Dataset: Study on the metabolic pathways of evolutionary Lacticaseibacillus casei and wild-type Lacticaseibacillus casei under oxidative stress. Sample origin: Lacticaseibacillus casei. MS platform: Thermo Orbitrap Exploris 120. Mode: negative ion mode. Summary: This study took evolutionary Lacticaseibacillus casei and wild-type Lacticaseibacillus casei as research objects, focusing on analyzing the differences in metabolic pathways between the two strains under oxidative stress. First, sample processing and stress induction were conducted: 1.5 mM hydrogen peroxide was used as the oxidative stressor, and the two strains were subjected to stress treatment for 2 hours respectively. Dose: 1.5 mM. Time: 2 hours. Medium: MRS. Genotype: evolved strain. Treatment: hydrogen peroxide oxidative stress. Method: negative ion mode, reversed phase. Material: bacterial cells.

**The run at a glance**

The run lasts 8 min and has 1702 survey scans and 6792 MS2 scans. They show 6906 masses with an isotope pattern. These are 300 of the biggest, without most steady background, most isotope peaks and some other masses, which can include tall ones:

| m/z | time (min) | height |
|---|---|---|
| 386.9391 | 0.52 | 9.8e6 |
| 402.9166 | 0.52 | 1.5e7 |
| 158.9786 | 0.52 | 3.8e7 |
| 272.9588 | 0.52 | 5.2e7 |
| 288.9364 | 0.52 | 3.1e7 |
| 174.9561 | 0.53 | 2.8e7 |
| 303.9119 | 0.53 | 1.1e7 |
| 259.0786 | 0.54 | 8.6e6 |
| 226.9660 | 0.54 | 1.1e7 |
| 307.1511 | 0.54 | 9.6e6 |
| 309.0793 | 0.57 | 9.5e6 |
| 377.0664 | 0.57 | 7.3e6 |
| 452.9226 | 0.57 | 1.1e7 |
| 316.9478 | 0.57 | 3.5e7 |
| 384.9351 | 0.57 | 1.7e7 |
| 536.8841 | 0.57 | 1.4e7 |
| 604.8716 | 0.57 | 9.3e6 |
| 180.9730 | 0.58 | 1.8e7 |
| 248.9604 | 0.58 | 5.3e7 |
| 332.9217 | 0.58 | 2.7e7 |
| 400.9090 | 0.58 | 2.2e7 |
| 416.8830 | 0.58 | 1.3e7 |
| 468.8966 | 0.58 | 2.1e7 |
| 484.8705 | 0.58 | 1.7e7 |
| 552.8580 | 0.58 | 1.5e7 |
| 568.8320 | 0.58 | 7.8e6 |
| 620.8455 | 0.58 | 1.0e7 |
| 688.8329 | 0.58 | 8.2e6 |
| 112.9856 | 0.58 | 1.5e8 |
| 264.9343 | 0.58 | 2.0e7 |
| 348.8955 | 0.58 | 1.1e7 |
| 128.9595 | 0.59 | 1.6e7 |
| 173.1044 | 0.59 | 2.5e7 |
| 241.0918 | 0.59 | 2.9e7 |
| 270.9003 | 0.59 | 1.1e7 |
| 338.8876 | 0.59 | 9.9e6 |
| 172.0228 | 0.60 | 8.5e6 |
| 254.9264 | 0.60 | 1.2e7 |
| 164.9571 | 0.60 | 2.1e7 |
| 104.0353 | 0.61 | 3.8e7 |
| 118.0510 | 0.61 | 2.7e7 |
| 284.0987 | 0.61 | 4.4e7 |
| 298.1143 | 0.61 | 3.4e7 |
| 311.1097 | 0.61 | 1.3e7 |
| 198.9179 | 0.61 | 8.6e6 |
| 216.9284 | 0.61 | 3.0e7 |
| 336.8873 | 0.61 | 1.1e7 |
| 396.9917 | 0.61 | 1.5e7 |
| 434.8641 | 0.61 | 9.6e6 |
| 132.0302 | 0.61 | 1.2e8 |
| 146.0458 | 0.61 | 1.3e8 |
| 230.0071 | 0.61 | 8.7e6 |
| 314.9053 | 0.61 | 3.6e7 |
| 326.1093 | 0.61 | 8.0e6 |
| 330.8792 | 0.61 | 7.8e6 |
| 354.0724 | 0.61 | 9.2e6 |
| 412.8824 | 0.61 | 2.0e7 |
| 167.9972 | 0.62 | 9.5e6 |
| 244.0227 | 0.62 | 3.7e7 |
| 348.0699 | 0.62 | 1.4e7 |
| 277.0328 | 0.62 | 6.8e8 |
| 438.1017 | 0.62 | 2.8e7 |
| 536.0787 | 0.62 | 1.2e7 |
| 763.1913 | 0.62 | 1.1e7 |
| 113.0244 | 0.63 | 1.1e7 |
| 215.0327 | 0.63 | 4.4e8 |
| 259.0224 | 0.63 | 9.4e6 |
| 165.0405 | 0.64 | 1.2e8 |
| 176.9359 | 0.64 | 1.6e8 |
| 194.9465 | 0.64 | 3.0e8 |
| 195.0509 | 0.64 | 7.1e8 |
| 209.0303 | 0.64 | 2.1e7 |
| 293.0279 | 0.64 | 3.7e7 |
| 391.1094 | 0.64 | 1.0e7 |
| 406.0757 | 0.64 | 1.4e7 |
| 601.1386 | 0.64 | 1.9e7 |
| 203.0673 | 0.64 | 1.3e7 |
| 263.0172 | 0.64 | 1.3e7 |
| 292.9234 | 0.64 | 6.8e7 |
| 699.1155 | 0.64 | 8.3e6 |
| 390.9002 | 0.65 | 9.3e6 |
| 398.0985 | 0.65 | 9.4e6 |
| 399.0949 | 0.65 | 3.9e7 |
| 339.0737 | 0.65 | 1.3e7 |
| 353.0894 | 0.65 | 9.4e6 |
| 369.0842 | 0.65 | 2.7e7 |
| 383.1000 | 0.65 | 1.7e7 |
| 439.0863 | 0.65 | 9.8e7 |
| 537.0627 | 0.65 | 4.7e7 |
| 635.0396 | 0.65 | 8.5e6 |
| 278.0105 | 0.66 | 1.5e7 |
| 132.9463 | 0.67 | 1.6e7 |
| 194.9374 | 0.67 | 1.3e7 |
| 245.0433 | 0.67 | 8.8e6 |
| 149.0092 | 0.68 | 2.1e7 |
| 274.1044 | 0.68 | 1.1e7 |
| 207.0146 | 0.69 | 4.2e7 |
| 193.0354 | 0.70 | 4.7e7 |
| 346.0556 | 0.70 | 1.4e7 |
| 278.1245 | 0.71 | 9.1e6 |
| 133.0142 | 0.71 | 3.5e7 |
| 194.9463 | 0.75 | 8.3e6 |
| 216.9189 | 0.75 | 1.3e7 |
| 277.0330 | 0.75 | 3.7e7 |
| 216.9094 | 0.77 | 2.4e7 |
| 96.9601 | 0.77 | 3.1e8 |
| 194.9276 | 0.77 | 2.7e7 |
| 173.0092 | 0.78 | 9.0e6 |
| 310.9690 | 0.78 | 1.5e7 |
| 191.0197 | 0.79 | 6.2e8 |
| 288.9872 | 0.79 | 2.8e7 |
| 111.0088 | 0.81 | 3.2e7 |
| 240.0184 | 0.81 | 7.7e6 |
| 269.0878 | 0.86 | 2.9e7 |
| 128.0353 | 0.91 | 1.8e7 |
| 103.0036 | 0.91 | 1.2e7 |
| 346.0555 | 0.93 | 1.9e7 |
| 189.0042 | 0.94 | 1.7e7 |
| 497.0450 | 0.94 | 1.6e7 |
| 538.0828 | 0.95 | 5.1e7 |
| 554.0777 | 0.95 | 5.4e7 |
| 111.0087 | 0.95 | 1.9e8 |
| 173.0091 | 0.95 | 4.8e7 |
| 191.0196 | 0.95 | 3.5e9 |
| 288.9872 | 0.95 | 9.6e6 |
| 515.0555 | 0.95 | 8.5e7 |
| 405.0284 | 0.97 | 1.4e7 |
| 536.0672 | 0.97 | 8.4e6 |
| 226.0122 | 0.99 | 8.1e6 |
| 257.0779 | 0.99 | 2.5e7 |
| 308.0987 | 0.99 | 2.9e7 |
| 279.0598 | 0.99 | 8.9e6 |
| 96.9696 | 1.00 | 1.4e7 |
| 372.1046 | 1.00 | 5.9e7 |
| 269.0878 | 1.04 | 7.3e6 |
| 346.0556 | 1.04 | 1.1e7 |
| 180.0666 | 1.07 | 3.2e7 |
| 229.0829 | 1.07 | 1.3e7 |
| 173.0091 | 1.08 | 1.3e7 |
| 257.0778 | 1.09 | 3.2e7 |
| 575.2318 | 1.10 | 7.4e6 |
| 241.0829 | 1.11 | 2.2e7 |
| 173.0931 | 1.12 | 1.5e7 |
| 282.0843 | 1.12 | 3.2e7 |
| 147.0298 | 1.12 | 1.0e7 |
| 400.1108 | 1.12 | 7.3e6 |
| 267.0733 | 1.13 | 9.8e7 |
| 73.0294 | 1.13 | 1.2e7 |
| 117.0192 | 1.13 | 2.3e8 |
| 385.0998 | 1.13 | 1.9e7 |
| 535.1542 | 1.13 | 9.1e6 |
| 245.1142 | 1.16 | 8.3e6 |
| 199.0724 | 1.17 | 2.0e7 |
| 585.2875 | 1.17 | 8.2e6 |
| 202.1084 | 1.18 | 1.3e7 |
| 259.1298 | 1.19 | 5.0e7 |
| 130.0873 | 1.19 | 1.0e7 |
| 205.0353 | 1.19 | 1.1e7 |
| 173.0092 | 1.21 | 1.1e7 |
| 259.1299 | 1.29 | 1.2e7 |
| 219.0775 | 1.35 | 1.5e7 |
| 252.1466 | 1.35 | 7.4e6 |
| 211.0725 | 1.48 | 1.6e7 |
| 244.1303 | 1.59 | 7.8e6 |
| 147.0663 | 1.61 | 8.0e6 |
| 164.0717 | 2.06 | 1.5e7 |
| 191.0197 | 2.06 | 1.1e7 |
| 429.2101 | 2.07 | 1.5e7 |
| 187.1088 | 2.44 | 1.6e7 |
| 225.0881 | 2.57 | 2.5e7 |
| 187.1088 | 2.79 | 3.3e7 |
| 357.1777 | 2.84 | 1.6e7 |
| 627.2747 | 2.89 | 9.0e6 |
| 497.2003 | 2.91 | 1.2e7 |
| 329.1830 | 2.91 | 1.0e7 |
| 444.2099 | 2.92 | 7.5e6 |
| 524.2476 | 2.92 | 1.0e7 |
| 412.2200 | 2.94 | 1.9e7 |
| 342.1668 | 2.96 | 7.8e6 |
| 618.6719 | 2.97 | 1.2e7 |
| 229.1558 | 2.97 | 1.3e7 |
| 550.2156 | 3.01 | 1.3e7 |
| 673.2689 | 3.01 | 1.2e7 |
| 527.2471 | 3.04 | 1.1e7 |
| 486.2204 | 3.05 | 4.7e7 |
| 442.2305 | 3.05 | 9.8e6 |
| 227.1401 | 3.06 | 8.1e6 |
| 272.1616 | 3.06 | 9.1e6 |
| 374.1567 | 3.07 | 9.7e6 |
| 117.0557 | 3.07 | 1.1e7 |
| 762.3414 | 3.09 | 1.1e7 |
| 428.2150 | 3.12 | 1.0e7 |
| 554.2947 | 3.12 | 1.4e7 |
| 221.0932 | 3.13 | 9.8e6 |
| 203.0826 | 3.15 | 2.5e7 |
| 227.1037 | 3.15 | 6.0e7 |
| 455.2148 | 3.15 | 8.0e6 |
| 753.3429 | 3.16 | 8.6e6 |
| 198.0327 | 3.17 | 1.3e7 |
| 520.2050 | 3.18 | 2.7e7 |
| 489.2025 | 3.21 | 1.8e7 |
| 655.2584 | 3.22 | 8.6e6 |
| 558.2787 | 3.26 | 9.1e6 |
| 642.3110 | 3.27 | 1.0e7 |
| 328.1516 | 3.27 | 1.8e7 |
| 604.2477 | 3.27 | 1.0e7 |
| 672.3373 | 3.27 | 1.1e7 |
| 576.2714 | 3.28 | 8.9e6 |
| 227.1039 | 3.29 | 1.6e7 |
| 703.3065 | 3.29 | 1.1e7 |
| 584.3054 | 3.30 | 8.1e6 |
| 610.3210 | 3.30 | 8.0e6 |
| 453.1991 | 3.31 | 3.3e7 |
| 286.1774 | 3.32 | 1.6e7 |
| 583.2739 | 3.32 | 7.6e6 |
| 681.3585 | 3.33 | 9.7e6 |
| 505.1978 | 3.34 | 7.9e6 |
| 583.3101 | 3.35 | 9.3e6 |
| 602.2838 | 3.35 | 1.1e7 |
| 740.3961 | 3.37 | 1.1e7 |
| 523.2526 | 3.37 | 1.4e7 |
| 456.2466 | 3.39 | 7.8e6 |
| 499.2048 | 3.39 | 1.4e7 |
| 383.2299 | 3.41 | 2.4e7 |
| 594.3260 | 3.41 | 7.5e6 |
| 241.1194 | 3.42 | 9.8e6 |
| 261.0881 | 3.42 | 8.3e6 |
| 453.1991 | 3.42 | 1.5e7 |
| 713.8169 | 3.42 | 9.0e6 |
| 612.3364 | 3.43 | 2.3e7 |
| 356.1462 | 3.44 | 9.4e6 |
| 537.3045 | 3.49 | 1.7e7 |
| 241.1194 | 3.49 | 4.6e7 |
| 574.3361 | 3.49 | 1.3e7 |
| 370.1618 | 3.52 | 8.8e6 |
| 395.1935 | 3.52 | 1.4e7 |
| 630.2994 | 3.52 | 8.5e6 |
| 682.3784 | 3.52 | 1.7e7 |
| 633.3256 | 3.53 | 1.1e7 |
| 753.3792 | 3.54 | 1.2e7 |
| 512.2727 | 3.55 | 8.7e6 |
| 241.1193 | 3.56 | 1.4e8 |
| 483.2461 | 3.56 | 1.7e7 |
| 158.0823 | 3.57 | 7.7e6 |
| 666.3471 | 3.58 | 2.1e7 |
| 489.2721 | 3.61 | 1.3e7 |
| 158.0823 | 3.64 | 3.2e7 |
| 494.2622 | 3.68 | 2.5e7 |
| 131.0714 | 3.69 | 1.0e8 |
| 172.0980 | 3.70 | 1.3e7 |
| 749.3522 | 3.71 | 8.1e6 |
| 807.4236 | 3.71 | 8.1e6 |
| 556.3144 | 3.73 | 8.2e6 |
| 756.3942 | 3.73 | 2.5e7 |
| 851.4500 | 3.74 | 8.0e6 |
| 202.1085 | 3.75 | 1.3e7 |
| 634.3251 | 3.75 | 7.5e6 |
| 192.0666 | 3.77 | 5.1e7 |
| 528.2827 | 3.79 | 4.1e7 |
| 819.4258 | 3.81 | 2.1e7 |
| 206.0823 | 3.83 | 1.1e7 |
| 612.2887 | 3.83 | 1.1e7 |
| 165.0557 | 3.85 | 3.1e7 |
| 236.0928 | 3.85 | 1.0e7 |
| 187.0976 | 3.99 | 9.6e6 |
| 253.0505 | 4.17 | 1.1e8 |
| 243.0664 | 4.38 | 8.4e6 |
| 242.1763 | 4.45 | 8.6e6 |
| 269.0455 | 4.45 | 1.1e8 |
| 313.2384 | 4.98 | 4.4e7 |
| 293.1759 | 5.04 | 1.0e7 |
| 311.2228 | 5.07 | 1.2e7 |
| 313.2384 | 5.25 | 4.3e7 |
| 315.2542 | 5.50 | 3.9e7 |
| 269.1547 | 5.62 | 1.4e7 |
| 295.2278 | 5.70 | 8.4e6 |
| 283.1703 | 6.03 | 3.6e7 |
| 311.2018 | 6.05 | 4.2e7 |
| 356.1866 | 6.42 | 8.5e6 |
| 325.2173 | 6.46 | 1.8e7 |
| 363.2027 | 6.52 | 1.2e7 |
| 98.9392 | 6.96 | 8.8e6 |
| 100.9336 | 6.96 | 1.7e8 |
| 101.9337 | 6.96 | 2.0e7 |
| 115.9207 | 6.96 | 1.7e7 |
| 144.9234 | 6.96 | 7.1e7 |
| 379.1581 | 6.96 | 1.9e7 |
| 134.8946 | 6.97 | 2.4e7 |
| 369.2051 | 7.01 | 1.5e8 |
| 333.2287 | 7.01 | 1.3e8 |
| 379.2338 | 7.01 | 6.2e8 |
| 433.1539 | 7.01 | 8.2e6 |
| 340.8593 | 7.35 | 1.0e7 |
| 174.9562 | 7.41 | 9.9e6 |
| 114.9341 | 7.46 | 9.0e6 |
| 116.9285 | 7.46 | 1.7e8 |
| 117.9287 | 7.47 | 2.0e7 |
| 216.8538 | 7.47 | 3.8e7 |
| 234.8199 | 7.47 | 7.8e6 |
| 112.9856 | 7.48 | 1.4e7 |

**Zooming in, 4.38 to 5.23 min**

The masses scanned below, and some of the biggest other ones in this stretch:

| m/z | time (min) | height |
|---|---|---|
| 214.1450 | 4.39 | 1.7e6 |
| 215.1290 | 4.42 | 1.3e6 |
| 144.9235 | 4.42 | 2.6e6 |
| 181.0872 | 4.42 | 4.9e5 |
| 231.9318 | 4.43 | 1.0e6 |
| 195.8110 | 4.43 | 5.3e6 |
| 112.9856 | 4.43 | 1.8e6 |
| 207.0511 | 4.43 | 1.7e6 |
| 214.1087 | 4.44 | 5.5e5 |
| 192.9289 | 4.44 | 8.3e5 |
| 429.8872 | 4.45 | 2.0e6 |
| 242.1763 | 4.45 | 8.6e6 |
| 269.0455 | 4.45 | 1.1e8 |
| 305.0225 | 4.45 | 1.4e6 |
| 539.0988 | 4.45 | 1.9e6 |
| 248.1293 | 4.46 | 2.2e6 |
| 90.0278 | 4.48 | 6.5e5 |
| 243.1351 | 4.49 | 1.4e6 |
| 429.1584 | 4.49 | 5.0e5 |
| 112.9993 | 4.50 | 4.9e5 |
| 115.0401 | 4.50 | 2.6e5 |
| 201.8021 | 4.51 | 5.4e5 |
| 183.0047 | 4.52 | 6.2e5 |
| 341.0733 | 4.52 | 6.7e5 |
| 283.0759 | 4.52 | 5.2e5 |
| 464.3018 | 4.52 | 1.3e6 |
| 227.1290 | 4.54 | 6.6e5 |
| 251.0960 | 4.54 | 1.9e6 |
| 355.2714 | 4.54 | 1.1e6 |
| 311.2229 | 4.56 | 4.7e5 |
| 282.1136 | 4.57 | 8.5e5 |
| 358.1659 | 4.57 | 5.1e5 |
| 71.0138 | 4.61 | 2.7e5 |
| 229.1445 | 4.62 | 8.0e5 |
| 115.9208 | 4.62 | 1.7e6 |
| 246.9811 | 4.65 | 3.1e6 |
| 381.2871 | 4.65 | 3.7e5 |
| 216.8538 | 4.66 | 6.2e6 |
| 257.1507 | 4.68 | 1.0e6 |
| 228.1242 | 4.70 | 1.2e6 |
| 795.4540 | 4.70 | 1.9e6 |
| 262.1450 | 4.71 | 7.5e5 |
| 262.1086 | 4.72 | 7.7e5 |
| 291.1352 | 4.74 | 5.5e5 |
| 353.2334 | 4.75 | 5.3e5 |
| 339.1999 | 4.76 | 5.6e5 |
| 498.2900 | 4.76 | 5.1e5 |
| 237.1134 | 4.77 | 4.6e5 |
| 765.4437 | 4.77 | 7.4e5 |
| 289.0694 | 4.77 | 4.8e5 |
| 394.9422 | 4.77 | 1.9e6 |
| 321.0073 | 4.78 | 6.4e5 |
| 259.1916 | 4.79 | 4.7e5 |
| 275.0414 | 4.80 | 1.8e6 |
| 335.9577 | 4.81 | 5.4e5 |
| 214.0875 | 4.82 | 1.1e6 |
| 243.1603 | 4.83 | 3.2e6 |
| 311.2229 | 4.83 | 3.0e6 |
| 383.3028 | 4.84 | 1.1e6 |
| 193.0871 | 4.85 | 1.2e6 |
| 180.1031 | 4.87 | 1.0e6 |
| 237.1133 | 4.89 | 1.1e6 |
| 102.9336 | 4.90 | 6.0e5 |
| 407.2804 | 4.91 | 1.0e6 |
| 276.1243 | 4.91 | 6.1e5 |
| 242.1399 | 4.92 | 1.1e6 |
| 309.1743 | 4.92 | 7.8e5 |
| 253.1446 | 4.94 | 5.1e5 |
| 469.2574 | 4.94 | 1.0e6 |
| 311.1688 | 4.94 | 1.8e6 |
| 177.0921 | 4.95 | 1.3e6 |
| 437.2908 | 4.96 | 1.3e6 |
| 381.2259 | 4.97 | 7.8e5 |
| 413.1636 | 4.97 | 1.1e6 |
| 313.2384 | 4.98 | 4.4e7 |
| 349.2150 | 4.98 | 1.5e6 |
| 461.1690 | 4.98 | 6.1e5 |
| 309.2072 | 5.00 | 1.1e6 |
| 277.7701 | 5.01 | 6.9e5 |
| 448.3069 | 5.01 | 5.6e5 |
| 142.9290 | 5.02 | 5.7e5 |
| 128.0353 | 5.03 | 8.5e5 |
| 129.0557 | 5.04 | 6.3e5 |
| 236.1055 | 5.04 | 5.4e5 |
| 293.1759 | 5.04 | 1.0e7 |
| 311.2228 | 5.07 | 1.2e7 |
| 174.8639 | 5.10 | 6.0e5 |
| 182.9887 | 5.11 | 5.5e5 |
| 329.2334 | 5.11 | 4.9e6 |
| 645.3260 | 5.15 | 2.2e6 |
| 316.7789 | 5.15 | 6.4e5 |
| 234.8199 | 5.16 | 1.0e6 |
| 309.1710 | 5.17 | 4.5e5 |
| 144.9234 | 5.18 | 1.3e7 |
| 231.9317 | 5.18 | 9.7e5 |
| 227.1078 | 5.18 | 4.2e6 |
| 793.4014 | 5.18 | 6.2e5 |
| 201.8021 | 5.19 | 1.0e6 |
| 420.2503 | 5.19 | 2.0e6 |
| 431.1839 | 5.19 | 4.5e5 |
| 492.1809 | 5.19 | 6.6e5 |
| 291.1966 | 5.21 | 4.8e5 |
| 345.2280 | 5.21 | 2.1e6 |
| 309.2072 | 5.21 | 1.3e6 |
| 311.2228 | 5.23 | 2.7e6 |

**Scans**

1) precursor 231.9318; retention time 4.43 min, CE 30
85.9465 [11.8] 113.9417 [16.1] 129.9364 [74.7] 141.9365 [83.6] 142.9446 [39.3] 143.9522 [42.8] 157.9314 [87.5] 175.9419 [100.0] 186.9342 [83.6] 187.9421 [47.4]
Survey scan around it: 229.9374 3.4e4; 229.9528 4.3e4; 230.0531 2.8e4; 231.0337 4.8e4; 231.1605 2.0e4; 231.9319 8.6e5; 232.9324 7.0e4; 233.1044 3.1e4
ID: Reads as inorganic or metal-containing ion.

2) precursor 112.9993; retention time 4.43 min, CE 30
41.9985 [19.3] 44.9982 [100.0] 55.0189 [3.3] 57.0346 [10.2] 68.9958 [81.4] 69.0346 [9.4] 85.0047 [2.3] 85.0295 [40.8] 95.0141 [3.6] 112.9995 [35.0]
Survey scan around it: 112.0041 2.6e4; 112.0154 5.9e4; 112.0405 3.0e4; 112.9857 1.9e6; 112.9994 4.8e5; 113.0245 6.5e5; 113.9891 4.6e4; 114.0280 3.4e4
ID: C3HN2O3-; most likely C3H2N2O3 as [M-H]-. No structure assigned. The spectrum may be mixed.

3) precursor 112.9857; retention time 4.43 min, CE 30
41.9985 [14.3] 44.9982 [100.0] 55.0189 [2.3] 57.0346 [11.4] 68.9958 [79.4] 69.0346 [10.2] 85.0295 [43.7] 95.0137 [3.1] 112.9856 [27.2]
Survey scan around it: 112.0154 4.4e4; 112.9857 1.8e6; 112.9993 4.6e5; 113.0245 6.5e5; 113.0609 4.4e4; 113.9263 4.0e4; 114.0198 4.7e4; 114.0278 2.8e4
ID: The ion is C2F3O2-. Some main peaks are unassigned, so the spectrum may be mixed.

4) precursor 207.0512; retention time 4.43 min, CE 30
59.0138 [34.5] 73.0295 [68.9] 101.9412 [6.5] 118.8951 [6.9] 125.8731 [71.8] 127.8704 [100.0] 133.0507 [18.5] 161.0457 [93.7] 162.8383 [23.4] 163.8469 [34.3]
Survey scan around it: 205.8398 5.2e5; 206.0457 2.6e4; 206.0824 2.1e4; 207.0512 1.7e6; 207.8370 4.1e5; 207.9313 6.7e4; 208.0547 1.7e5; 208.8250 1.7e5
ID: The ion is C7H11O7-. Some main peaks are unassigned, so the spectrum may be mixed.

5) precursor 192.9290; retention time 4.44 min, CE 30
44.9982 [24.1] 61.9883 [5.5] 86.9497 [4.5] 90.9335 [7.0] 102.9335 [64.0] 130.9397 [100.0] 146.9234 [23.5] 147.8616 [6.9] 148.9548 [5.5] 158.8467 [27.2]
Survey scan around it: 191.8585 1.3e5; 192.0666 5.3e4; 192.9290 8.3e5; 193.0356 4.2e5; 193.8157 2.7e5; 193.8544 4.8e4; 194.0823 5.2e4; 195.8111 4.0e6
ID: Reads as inorganic or metal-containing ion.

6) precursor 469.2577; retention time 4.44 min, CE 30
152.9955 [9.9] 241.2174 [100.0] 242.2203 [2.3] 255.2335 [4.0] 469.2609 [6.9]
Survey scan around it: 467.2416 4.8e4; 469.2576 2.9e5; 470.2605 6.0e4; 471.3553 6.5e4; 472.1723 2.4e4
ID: Probably LPG 15:0, C21H43O9P, as [M-H]-.
Peak assignments:
  152.9955 C3H6O5P-
  241.2174 C15H29O2-
  255.2335 C16H31O2-
  469.2609 C21H42O9P- (precursor)

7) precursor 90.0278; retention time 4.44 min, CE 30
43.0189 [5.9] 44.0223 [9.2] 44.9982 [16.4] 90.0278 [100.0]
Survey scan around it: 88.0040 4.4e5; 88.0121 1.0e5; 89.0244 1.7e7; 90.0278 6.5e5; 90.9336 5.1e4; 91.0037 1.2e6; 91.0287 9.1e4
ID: The ion is C3H5O3-. The selected precursor is its M+1 isotope peak.

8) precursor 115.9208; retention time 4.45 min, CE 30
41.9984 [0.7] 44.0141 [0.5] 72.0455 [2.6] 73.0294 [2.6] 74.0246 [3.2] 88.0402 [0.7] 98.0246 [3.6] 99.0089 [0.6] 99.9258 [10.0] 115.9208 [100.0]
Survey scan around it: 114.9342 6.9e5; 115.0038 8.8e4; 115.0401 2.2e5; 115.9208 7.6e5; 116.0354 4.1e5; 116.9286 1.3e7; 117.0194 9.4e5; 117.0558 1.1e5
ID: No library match. No formula scored well.

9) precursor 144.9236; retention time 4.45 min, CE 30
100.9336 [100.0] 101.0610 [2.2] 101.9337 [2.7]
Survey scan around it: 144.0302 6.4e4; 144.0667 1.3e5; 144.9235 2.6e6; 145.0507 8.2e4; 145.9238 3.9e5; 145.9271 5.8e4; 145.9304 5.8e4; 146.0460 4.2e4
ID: Reads as inorganic or metal-containing ion.

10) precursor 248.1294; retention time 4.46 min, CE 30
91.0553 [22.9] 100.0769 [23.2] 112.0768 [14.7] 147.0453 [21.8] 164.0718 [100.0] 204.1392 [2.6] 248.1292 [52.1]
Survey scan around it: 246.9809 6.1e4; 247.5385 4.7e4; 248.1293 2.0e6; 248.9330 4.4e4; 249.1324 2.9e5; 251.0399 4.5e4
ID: [M-H]-, C14H19NO3, CCCCC(=O)NC(Cc1ccccc1)C(=O)O, 2-pentanamido-3-phenylpropanoic acid [level 2].
Peak assignments:
  91.0553 C7H7- (piece *Cc1ccccc1)
  100.0769 C5H10NO- (piece *NC(=O)CCCC)
  112.0768 C6H10NO-
  147.0453 C9H7O2- (piece *C(Cc1ccccc1)C(=O)O)
  164.0718 C9H10NO2- (piece *NC(Cc1ccccc1)C(=O)O)
  248.1292 C14H18NO3- (precursor)

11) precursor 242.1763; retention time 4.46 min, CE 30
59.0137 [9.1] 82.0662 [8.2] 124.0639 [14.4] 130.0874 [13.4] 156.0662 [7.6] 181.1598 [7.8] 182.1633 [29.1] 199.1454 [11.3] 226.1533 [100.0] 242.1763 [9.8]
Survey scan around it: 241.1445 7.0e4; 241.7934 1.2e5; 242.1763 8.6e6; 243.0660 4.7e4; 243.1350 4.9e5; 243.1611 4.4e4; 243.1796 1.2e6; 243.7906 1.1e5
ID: Tentative composition C13H24NO3-. Some main peaks are unassigned, so the spectrum may be mixed.

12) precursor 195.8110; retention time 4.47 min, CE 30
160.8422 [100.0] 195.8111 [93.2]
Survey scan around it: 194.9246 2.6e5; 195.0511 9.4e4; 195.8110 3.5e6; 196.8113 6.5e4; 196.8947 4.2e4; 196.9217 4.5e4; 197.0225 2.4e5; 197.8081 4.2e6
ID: Reads as inorganic or metal-containing ion. A better scan would help confirm this.

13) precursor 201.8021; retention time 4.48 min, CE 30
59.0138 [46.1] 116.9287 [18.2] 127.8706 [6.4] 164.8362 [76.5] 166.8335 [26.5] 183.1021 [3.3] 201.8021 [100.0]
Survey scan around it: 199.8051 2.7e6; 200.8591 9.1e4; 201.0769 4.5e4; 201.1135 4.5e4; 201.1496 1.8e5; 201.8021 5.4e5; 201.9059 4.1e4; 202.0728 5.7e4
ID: Reads as inorganic or metal-containing ion.

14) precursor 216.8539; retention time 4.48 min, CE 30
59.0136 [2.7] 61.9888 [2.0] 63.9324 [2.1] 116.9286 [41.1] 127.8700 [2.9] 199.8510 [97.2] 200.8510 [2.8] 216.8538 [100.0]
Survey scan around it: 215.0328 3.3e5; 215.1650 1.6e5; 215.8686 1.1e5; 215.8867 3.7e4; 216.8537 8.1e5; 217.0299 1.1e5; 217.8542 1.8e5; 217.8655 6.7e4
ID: Reads as inorganic or metal-containing ion.

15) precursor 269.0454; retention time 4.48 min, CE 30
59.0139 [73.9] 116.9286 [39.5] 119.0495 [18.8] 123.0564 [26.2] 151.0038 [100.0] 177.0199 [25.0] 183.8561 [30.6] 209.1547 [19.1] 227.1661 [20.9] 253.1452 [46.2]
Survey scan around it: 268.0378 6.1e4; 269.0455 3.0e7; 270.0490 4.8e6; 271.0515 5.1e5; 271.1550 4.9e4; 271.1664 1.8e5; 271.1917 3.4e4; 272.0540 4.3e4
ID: The ion is C15H9O5-. Some main peaks are unassigned, so the spectrum may be mixed.

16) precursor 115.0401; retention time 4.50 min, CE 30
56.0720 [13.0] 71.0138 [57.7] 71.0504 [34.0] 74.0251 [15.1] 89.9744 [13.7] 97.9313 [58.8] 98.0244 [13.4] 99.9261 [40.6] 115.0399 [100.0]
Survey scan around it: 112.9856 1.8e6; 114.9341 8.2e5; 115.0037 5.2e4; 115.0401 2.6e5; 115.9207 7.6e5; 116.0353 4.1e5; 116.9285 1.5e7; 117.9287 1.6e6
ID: The ion is C5H7O3-. The spectrum may be mixed.

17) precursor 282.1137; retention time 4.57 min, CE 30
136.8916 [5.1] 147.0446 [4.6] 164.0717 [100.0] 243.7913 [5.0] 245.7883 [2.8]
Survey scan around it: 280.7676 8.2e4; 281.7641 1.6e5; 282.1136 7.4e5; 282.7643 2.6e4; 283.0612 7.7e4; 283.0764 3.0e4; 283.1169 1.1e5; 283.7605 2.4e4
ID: Best structure, with high confidence: O=C(Cc1ccccc1)NC(Cc1ccccc1)C(=O)O (C17H17NO3, [M-H]-). Class: Carboxylic acids and derivatives.
Structure candidates for C17H17NO3 [M-H]-, most likely first:
  O=C(Cc1ccccc1)NC(Cc1ccccc1)C(=O)O 93%
  none of these 7%
Peak assignments:
  147.0446 C9H7O2- (piece *C(Cc1ccccc1)C(=O)O)
  164.0717 C9H10NO2- (piece *NC(Cc1ccccc1)C(=O)O)

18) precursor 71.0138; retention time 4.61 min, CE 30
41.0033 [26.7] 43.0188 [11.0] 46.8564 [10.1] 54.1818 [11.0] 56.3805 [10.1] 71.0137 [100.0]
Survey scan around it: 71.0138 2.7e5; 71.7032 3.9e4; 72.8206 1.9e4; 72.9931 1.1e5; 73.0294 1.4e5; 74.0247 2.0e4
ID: Tentatively Acrylic acid, C=CC(=O)O (C3H4O2, [M-H]-).
Structure candidates for C3H4O2 [M-H]-, most likely first:
  Acrylic acid, C=CC(=O)O 59%
  none of these 41%
Peak assignments:
  41.0033 C2HO- (loss of CH2O)
  43.0188 C2H3O- (loss of CO)
  71.0137 C3H3O2- (precursor)

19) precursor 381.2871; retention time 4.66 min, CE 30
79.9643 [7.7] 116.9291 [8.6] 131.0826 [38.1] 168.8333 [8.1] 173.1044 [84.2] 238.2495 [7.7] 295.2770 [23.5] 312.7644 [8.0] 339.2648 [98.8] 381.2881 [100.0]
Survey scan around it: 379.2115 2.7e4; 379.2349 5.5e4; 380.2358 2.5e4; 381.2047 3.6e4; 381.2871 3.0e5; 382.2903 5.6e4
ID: C20H37N4O3-; most likely C20H38N4O3 as [M-H]-. No structure assigned.
Peak assignments:
  131.0826 C5H11N2O2-
  173.1044 C6H13N4O2-
  339.2648 C19H35N2O3- (loss of CH2N2)
  381.2881 C20H37N4O3- (precursor)

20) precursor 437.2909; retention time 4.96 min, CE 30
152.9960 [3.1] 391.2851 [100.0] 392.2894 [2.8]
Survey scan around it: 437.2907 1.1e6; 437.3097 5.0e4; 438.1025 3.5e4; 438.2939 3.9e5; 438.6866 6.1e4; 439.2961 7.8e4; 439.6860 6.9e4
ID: The ion is C25H41O6-. Class: Steroids and steroid derivatives.
Peak assignments:
  391.2851 C24H39O4- (loss of CH2O2)

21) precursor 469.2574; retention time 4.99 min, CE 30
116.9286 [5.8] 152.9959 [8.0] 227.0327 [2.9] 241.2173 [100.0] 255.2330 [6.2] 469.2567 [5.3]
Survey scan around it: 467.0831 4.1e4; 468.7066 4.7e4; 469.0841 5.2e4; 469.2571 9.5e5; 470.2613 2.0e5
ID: Level 3: LPG 15:0 | C21H43O9P | [M-H]-.
Peak assignments:
  152.9959 C3H6O5P-
  241.2173 C15H29O2-
  469.2567 C21H42O9P- (precursor)

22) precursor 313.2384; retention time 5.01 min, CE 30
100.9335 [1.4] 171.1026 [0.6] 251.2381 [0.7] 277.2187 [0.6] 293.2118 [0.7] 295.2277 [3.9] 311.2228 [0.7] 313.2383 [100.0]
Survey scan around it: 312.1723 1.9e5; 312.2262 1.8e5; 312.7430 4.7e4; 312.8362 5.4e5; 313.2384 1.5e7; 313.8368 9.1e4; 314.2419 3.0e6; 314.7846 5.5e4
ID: C18H33O4-; most likely C18H34O4 as [M-H]-. No structure assigned.
Peak assignments:
  171.1026 C9H15O3-
  251.2381 C17H31O- (loss of CH2O3)
  295.2277 C18H31O3- (loss of H2O)
  313.2383 C18H33O4- (precursor)

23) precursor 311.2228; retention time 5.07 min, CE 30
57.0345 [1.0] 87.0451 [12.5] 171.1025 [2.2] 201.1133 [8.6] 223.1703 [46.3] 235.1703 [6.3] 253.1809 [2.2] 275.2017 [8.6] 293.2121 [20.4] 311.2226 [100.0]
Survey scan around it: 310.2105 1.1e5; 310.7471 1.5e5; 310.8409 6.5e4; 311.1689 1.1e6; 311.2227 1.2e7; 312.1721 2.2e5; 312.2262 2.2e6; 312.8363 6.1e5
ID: The ion is C18H31O4-. Class: Fatty Acyls.
Peak assignments:
  87.0451 C4H7O2-
  171.1025 C9H15O3-
  201.1133 C10H17O4-
  223.1703 C14H23O2- (loss of C4H8O2)
  235.1703 C15H23O2- (loss of C3H8O2)
  253.1809 C15H25O3- (loss of C3H6O)
  275.2017 C18H27O2- (loss of 2 H2O)
  293.2121 C18H29O3- (loss of H2O)
  311.2226 C18H31O4- (precursor)

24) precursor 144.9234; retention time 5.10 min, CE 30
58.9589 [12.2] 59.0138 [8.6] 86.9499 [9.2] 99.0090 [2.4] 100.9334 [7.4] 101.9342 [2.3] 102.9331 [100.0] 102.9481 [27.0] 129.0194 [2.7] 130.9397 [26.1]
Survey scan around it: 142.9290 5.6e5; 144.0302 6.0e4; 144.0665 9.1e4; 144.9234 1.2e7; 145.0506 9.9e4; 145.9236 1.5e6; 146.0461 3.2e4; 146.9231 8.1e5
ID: Reads as inorganic or metal-containing ion.

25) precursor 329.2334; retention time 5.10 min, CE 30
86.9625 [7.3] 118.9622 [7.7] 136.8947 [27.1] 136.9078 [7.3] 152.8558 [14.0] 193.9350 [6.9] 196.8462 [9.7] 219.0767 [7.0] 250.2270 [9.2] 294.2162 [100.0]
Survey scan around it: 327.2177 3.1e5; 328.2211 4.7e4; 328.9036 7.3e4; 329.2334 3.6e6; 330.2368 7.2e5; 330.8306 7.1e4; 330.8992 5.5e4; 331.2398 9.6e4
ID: The ion is C18H33O5-. A better scan would help confirm this. Some main peaks are unassigned, so the spectrum may be mixed.

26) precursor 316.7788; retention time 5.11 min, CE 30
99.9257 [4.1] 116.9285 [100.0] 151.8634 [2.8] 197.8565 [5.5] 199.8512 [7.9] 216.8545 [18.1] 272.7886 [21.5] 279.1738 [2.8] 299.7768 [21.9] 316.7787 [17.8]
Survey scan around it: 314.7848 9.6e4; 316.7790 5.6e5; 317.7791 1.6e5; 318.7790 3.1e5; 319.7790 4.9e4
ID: Reads as inorganic or metal-containing ion.

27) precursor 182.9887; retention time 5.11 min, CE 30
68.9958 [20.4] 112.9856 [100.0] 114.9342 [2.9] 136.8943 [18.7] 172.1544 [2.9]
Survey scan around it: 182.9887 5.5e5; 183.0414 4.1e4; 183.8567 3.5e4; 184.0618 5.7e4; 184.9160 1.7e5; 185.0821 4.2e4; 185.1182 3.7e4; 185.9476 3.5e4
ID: Reads as inorganic or metal-containing ion.

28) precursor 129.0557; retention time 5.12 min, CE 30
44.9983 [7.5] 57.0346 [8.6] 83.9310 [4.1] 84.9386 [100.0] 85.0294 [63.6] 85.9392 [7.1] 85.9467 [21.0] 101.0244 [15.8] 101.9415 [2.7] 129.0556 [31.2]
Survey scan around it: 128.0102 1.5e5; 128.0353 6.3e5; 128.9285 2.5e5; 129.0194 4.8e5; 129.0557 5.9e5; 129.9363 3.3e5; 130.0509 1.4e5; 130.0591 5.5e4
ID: The ion is C6H9O3-. The spectrum may be mixed.

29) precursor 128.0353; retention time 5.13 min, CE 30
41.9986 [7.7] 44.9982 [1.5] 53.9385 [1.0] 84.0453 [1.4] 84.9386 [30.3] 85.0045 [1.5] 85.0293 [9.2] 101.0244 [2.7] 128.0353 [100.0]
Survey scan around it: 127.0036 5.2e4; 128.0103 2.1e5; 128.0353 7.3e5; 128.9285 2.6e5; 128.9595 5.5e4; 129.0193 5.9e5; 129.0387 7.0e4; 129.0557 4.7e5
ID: The ion is C5H6NO3-.

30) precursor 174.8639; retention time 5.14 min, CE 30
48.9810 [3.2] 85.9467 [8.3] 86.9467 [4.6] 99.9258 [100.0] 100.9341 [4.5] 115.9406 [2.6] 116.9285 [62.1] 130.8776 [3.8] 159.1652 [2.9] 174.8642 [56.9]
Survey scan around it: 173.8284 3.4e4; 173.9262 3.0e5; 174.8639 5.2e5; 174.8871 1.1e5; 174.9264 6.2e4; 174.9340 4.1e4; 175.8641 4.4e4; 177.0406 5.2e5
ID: Reads as inorganic or metal-containing ion.

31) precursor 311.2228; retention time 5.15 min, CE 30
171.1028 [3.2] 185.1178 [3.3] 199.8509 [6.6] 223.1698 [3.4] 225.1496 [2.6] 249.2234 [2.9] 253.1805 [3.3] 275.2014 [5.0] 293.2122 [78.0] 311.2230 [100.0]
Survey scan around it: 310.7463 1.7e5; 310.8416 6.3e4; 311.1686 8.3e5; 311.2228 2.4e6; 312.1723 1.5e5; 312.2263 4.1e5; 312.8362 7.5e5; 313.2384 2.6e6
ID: C18H31O4-; most likely C18H32O4 as [M-H]-. No structure assigned. A better scan would help confirm this.
Structure candidates for C18H32O4 [M-H]-, most likely first:
  CCC(O)C=CC1CCC(O)C1CCCCCCCC(=O)O 18%
  none of these 82%
Peak assignments:
  171.1028 C9H15O3-
  185.1178 C10H17O3-
  223.1698 C14H23O2- (loss of C4H8O2)
  253.1805 C15H25O3- (loss of C3H6O)
  275.2014 C18H27O2- (loss of 2 H2O)
  293.2122 C18H29O3- (loss of H2O)
  311.2230 C18H31O4- (precursor)

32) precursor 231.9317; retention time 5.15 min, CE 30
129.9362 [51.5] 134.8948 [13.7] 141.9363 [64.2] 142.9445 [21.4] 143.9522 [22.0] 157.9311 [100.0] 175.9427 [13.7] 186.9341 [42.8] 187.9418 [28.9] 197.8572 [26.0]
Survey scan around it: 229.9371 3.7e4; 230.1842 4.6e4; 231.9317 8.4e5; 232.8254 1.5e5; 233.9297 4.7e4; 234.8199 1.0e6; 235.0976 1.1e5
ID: Reads as inorganic or metal-containing ion.

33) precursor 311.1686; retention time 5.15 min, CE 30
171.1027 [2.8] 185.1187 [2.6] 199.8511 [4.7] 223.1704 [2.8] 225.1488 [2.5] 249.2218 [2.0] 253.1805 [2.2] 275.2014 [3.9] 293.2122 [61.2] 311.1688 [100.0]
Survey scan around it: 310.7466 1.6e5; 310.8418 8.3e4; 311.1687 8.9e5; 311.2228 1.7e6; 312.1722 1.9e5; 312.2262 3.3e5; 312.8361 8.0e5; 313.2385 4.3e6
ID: Tentative composition C17H27O3S-. This spectrum alone may not be enough to confirm it. The spectrum may be mixed.

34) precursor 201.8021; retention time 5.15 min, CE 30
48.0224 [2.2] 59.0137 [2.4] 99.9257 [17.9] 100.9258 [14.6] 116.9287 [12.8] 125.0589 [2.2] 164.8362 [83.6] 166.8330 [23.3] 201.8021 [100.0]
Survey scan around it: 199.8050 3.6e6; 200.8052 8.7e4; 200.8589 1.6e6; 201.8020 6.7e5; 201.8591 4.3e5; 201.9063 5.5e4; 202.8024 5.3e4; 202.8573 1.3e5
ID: Reads as inorganic or metal-containing ion.

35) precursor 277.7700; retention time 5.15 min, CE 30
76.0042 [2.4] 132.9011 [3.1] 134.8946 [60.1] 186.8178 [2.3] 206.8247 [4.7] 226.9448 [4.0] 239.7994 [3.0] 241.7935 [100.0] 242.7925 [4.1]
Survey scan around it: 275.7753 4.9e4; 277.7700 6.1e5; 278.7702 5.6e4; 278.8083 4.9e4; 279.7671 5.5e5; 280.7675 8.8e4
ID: Reads as inorganic or metal-containing ion.

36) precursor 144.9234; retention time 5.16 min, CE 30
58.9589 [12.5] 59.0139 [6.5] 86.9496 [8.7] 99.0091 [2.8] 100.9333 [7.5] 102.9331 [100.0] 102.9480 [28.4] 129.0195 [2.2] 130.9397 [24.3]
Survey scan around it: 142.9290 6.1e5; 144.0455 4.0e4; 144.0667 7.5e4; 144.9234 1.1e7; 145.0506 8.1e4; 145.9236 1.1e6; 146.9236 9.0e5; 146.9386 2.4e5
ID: Reads as inorganic or metal-containing ion.

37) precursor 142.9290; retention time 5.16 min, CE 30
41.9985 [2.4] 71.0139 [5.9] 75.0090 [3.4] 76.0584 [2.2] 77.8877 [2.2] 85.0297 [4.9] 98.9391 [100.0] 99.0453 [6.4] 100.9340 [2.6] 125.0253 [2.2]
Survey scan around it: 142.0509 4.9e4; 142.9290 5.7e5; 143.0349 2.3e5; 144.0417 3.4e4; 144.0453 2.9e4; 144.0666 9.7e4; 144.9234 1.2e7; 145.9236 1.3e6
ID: Reads as inorganic or metal-containing ion.

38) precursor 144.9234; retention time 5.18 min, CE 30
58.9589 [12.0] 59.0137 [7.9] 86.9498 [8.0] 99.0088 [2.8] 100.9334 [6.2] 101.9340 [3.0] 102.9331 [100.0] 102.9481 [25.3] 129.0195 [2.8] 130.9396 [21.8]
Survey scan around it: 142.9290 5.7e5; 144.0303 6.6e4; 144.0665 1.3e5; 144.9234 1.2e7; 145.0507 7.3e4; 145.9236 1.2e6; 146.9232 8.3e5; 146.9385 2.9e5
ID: Reads as inorganic or metal-containing ion.

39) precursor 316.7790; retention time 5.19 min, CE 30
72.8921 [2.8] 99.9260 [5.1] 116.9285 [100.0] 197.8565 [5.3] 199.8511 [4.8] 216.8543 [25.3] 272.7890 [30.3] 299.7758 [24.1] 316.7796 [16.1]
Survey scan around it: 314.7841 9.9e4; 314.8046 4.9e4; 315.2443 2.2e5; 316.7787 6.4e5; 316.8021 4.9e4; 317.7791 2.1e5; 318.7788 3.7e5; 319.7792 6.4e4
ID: Reads as inorganic or metal-containing ion.

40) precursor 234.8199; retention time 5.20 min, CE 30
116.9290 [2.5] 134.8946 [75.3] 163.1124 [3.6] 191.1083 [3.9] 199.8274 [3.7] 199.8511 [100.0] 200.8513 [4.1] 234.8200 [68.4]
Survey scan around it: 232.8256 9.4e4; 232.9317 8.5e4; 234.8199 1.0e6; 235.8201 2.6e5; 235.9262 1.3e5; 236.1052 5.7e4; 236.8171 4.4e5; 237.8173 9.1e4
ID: Reads as inorganic or metal-containing ion.

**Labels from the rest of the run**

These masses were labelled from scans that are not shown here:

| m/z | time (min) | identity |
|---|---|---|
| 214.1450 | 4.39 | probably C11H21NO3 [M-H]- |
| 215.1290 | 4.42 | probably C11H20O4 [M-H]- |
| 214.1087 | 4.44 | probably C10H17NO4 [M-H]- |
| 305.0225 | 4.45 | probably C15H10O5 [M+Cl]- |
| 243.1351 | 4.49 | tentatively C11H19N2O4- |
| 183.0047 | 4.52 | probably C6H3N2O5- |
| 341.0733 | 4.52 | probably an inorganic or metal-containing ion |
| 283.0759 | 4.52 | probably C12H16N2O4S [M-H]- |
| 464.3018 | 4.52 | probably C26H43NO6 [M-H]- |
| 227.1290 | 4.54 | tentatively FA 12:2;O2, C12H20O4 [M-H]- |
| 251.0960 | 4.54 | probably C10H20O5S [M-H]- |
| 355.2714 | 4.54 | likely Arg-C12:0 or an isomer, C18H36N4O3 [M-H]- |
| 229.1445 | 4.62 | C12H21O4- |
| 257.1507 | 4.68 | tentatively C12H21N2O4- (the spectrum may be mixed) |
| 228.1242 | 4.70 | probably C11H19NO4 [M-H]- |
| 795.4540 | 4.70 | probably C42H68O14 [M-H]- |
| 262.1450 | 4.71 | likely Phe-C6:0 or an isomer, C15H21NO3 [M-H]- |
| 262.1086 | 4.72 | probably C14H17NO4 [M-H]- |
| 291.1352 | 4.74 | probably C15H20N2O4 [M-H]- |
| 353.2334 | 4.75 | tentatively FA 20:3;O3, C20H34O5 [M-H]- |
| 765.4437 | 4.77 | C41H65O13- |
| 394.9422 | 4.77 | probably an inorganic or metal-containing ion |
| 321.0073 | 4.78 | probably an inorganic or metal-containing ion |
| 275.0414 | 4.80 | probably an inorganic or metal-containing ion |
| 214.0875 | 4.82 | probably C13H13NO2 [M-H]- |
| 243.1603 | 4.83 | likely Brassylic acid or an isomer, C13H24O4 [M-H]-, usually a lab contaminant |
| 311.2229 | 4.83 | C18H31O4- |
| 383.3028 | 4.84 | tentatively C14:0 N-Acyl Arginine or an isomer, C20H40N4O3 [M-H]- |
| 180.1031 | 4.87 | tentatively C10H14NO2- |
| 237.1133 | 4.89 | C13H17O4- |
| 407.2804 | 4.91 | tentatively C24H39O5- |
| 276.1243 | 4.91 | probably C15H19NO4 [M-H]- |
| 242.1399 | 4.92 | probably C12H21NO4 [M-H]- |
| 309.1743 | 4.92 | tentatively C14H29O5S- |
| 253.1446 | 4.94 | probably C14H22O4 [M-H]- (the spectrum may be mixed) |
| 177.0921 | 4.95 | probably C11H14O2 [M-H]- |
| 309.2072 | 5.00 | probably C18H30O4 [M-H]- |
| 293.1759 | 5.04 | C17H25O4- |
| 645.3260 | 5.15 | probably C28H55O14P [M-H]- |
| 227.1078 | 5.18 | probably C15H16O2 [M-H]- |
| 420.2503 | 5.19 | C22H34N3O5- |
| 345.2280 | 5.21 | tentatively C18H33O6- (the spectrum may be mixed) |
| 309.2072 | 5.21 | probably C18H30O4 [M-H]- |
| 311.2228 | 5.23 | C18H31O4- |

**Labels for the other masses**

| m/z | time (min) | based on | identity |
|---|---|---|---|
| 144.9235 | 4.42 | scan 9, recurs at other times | probably an inorganic or metal-containing ion (perhaps background, or a peak's tail) |
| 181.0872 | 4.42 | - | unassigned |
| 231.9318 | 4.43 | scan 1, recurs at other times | probably an inorganic or metal-containing ion (perhaps background, or a peak's tail) |
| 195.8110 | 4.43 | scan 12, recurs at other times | probably an inorganic or metal-containing ion (perhaps background, or a peak's tail) |
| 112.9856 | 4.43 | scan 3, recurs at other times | probably C2F3O2- (the spectrum may be mixed) (perhaps background, or a peak's tail) |
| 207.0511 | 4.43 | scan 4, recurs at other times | probably C7H11O7- (the spectrum may be mixed) (perhaps background, or a peak's tail) |
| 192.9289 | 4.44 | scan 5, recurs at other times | probably an inorganic or metal-containing ion (perhaps background, or a peak's tail) |
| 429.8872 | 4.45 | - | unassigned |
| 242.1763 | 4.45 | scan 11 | tentatively C13H24NO3- (the spectrum may be mixed) |
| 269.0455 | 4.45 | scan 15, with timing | probably [M-H]- of the molecule that gives 305.0225 (C15H10O5) |
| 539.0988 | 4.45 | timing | probably [2M-H]- of the molecule that gives 305.0225 (C15H10O5) |
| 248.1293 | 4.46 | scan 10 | putatively 2-pentanamido-3-phenylpropanoic acid, C14H19NO3 [M-H]- |
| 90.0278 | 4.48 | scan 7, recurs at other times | perhaps an isotope peak of C3H5O3- (perhaps background, or a peak's tail) |
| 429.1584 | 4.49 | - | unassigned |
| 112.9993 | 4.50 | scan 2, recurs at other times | probably C3H2N2O3 [M-H]- (the spectrum may be mixed) (perhaps background, or a peak's tail) |
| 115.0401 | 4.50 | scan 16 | probably C5H7O3- (the spectrum may be mixed) |
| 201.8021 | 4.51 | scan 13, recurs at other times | probably an inorganic or metal-containing ion (perhaps background, or a peak's tail) |
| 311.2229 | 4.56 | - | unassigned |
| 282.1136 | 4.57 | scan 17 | O=C(Cc1ccccc1)NC(Cc1ccccc1)C(=O)O, C17H17NO3 [M-H]- |
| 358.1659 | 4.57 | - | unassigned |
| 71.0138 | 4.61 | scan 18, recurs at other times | tentatively Acrylic acid, C3H4O2 [M-H]- (perhaps background, or a peak's tail) |
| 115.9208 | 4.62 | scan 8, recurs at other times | unassigned (perhaps background, or a peak's tail) |
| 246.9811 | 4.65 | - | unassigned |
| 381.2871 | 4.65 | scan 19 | probably C20H38N4O3 [M-H]- |
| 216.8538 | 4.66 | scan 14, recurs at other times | probably an inorganic or metal-containing ion (perhaps background, or a peak's tail) |
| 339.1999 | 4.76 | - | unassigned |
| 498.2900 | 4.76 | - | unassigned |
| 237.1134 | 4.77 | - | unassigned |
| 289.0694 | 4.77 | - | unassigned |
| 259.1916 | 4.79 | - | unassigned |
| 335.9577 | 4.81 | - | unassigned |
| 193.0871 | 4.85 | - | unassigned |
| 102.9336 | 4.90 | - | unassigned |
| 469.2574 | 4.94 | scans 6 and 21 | likely LPG 15:0, C21H43O9P [M-H]- |
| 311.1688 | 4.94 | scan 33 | tentatively C17H27O3S- (the spectrum may be mixed) |
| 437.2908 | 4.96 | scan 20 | C25H41O6- |
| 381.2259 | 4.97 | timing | probably [M-H+HCOONa]- of the molecule that gives 313.2384 (C18H34O4) |
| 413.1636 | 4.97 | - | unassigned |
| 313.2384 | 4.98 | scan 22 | probably C18H34O4 [M-H]- |
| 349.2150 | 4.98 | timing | probably [M+Cl]- of the molecule that gives 313.2384 (C18H34O4) |
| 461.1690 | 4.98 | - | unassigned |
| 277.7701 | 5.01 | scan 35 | probably an inorganic or metal-containing ion |
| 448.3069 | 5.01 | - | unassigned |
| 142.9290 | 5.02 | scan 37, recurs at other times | probably an inorganic or metal-containing ion (perhaps background, or a peak's tail) |
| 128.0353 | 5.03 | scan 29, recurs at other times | probably C5H6NO3- (perhaps background, or a peak's tail) |
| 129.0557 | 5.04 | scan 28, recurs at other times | probably C6H9O3- (the spectrum may be mixed) (perhaps background, or a peak's tail) |
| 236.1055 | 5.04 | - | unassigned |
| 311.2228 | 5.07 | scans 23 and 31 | probably C18H32O4 [M-H]- |
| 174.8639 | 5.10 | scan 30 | probably an inorganic or metal-containing ion |
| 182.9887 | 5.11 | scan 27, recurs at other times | probably an inorganic or metal-containing ion (perhaps background, or a peak's tail) |
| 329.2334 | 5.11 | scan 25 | probably C18H33O5- (the spectrum may be mixed) |
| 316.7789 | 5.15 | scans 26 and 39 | probably an inorganic or metal-containing ion |
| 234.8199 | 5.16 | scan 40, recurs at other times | probably an inorganic or metal-containing ion (perhaps background, or a peak's tail) |
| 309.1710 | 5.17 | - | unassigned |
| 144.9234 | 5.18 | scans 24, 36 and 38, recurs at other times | probably an inorganic or metal-containing ion (perhaps background, or a peak's tail) |
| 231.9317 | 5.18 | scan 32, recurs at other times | probably an inorganic or metal-containing ion (perhaps background, or a peak's tail) |
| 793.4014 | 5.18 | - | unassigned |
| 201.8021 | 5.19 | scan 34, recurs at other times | probably an inorganic or metal-containing ion (perhaps background, or a peak's tail) |
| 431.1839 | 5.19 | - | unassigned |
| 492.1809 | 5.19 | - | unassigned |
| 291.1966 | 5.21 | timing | probably [M-H-H2O]- of the molecule that gives 309.2072 (C18H30O4) |

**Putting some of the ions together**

- At 4.45 min, 3 masses probably come from one molecule, C15H10O5: 305.0225 [M+Cl]-, 269.0455 [M-H]- and 539.0988 [2M-H]-.
- At 4.98 min, 3 masses probably come from one molecule, C18H34O4: 313.2384 [M-H]-, 349.2150 [M+Cl]- and 381.2259 [M-H+HCOONa]-.
- At 5.21 min, 2 masses probably come from one molecule, C18H30O4: 309.2072 [M-H]- and 291.1966 [M-H-H2O]-.